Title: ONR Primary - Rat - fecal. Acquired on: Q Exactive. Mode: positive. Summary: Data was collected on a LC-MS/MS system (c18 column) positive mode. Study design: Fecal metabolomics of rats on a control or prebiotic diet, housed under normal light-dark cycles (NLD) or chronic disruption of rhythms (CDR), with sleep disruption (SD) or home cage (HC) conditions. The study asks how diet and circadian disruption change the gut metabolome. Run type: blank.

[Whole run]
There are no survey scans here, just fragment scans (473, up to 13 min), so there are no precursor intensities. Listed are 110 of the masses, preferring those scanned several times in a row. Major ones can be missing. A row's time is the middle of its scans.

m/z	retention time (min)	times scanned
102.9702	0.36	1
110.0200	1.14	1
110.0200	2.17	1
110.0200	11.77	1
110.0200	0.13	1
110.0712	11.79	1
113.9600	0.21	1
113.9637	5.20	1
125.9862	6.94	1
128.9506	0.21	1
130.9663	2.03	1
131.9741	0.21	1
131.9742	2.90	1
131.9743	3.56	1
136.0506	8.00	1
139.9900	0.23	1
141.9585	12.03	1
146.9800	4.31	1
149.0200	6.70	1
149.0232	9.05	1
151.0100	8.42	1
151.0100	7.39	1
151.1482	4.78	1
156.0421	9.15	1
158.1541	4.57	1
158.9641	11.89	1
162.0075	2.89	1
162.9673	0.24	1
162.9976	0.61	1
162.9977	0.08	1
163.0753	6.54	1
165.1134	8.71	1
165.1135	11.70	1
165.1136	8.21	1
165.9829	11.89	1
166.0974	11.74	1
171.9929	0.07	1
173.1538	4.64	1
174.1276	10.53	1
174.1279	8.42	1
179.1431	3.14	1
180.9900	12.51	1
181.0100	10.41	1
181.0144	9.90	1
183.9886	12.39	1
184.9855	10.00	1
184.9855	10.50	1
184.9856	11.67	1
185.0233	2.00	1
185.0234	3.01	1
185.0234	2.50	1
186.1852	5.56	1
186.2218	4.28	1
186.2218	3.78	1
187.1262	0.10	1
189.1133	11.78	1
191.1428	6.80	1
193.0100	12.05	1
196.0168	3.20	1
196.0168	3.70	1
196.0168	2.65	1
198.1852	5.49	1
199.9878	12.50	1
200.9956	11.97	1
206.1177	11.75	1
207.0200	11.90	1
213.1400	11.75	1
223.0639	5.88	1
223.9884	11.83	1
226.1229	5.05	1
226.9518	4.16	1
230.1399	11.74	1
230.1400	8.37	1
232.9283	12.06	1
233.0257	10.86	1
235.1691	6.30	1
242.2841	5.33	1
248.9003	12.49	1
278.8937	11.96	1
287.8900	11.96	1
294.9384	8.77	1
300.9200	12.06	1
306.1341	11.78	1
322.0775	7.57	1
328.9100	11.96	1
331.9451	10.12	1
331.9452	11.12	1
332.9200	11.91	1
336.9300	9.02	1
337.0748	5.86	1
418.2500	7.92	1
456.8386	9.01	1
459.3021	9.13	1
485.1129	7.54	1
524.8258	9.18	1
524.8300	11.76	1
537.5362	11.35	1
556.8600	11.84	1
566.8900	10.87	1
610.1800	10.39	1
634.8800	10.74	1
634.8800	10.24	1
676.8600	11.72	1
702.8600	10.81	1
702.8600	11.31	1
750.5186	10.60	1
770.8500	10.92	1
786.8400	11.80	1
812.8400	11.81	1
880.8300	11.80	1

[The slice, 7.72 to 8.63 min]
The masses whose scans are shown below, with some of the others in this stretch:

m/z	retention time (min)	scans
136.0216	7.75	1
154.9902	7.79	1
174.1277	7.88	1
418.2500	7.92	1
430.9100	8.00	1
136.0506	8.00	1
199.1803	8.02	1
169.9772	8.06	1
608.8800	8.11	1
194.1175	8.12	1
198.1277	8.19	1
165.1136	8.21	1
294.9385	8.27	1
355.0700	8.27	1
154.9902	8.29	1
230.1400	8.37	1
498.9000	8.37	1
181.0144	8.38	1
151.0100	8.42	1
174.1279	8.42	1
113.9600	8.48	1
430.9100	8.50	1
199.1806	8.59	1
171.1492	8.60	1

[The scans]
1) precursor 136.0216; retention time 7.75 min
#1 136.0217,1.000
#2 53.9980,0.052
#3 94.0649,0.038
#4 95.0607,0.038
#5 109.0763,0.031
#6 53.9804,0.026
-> Ion formula probably C7H6NS+.

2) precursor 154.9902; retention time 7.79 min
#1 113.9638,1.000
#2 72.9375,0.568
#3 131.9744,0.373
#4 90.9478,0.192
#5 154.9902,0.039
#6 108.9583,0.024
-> Reads as inorganic or metal-containing ion.

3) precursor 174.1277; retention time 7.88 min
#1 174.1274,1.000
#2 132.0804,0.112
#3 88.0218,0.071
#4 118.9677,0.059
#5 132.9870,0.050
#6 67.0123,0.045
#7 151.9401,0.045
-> C12H16N+; most likely C12H15N as [M+H]+. No structure assigned.

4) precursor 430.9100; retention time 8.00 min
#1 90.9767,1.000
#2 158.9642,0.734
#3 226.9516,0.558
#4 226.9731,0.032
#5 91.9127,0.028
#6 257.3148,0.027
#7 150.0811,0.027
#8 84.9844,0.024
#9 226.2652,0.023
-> Reads as salt cluster ion.

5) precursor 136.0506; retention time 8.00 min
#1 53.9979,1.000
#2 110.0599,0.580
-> C6H6N3O+; most likely C6H5N3O as [M+H]+. No structure assigned. A better scan would help confirm this.
Peaks:
53.9979 C2NO+ (loss of C4H6N2)
Ranked candidates for C6H5N3O [M+H]+:
5H-pyrano[2,3-d]imidazol-2-imine, N=C1N=C2C=CCOC2=N1: 8%
1-cyano-N-(1H-pyrrol-2-yl)formamide, N#CC(=O)Nc1ccc[nH]1: 3%
other: 89%

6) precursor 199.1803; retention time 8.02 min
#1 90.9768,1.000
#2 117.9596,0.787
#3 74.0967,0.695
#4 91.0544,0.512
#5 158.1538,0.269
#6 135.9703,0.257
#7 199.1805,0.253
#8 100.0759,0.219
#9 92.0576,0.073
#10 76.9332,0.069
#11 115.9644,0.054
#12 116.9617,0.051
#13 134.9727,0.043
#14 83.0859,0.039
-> Ion formula probably C11H23N2O+. Much of the strong signal is not assigned to this ion.

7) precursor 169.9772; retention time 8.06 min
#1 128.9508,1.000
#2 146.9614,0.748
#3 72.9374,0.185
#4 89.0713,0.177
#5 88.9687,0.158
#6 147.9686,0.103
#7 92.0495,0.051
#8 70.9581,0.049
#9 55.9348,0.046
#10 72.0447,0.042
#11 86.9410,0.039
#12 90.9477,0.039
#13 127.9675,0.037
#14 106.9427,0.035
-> Reads as inorganic or metal-containing ion.

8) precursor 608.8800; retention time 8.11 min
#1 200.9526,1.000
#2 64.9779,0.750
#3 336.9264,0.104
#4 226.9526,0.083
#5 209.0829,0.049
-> Reads as inorganic or metal-containing ion.

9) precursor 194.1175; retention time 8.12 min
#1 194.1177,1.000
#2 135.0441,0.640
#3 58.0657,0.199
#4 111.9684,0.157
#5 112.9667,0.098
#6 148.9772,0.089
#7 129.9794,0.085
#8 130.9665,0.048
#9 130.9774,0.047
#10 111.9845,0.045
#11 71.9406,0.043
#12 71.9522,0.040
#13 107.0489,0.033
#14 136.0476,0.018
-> C11H16NO2+; most likely C11H16NO2 as [M]+. No structure assigned.
Peaks:
194.1177 precursor
135.0441 C8H7O2+ (loss of C3H9N)
107.0489 C7H7O+ (loss of C4H9NO)
58.0657 C3H8N+ (loss of C8H8O2)
Ranked candidates for C11H16NO2 [M]+:
(4-carboxyphenyl)methyl-trimethylazanium, C[N+](C)(C)Cc1ccc(C(=O)O)cc1: 53%
other: 47%

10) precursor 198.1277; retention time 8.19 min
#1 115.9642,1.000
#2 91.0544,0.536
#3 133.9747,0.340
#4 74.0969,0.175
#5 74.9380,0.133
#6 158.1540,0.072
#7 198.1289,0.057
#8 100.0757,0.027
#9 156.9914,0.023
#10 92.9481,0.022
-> Composition C14H16N+; not identified further. Much of the strong signal is not assigned to this ion.

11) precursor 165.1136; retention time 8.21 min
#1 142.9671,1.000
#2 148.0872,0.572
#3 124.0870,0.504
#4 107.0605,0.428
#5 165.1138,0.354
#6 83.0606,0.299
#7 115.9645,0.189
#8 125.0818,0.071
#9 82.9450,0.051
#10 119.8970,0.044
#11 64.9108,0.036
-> Ion formula probably C8H13N4+.
Peaks:
165.1138 precursor
148.0872 C8H10N3+ (loss of NH3)
125.0818 C5H9N4+ (loss of C3H4)
124.0870 C6H10N3+ (loss of C2H3N)
107.0605 C6H7N2+ (loss of C2H6N2)
83.0606 C4H7N2+ (loss of C4H6N2)

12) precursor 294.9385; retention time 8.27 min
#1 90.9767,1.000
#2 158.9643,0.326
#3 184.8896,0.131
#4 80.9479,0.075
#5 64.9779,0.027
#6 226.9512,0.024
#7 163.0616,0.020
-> Reads as salt cluster ion.

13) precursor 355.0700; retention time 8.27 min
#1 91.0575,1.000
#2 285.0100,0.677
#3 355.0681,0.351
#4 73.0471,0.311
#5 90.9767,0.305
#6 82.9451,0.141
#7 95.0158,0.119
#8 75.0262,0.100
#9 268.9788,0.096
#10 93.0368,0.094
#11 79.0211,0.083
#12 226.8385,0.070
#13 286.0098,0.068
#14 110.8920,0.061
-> Reads as siloxane background ion.

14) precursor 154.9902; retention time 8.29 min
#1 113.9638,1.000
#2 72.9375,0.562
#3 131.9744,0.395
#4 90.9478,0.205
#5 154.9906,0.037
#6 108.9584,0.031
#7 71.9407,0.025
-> Reads as inorganic or metal-containing ion.

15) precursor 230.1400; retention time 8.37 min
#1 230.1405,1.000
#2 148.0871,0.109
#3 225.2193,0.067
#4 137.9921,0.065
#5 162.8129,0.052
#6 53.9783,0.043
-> Composition C12H16N5+; not identified further. A better scan would help confirm this.

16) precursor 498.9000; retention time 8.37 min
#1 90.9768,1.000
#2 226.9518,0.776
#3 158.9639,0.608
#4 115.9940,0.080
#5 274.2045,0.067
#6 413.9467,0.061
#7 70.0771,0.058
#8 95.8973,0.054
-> Reads as salt cluster ion.

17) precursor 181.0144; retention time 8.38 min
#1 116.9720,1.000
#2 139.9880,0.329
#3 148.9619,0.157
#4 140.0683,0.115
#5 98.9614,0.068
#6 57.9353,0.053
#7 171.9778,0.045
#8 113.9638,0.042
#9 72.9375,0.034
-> Reads as inorganic or metal-containing ion.

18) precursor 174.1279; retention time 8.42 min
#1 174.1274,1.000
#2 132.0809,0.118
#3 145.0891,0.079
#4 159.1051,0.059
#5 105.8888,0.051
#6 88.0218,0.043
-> [M+H]+ of C12H15N; a weak lead is 2,2,4-Trimethyl-1,2-dihydroquinoline, CC1=CC(C)(C)Nc2ccccc21 or something close to it.
Peaks:
174.1274 precursor
159.1051 C11H13N+•
145.0891 C10H11N+•
132.0809 C9H10N+ (loss of C3H6)
Ranked candidates for C12H15N [M+H]+:
2,2,4-Trimethyl-1,2-dihydroquinoline, CC1=CC(C)(C)Nc2ccccc21: 49%
6-(3-methylphenyl)-2,3,4,5-tetrahydropyridine, Cc1cccc(C2=NCCCC2)c1: 4%
other: 47%

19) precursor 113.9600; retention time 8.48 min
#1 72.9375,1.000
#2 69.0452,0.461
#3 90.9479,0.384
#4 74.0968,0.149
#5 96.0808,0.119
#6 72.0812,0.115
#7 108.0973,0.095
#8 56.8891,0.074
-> Reads as inorganic or metal-containing ion.

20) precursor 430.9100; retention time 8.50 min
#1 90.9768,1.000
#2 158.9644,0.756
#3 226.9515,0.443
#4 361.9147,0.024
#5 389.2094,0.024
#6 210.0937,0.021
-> Reads as salt cluster ion.

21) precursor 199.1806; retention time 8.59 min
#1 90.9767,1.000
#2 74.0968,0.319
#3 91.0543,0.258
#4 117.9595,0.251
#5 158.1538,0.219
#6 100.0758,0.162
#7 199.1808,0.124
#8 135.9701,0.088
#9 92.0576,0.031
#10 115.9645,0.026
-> Ion formula probably C11H23N2O+. Much of the strong signal is not assigned to this ion.

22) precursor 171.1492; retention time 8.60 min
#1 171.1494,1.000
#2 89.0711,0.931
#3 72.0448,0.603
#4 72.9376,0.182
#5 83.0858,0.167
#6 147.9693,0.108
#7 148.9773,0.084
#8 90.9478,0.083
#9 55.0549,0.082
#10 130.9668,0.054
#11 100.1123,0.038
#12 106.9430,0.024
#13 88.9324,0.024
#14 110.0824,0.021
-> Tentatively 3-Cyclohexyl-1,1-dimethylurea, CN(C)C(=O)NC1CCCCC1 (C9H18N2O, [M+H]+).
Peaks:
171.1494 precursor
100.1123 C6H14N+ (loss of C3H5NO)
89.0711 C3H9N2O+ (loss of C6H10)
83.0858 C6H11+ (loss of C3H8N2O)
72.0448 C3H6NO+ (loss of C6H13N)
55.0549 C4H7+ (loss of C5H12N2O)
Ranked candidates for C9H18N2O [M+H]+:
3-Cyclohexyl-1,1-dimethylurea, CN(C)C(=O)NC1CCCCC1: 58%
other: 42%

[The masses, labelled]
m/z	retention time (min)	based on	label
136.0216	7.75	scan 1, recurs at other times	tentatively C7H6NS+ (perhaps background, or a peak's tail)
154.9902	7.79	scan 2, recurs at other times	probably an inorganic or metal-containing ion (perhaps background, or a peak's tail)
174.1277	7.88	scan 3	probably C12H15N [M+H]+
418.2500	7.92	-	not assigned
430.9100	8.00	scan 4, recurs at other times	probably a salt cluster ion (perhaps background, or a peak's tail)
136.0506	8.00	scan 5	probably C6H5N3O [M+H]+
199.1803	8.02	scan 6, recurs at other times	tentatively C11H23N2O+ (the spectrum may be mixed) (perhaps background, or a peak's tail)
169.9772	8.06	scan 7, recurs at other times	probably an inorganic or metal-containing ion (perhaps background, or a peak's tail)
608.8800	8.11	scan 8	probably an inorganic or metal-containing ion
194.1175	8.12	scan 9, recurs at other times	probably C11H16NO2 [M]+ (perhaps background, or a peak's tail)
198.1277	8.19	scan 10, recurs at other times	probably C14H16N+ (the spectrum may be mixed) (perhaps background, or a peak's tail)
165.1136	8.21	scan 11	tentatively C8H13N4+
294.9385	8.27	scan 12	probably a salt cluster ion
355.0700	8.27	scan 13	probably a siloxane background ion
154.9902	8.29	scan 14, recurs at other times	probably an inorganic or metal-containing ion (perhaps background, or a peak's tail)
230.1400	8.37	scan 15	probably C12H16N5+
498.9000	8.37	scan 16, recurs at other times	probably a salt cluster ion (perhaps background, or a peak's tail)
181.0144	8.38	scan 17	probably an inorganic or metal-containing ion
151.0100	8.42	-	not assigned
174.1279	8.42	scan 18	tentatively 2,2,4-Trimethyl-1,2-dihydroquinoline or an isomer, C12H15N [M+H]+, usually a lab contaminant
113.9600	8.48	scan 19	probably an inorganic or metal-containing ion
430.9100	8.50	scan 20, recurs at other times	probably a salt cluster ion (perhaps background, or a peak's tail)
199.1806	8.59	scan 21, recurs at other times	tentatively C11H23N2O+ (the spectrum may be mixed) (perhaps background, or a peak's tail)
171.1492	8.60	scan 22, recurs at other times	tentatively 3-Cyclohexyl-1,1-dimethylurea, C9H18N2O [M+H]+ (perhaps background, or a peak's tail)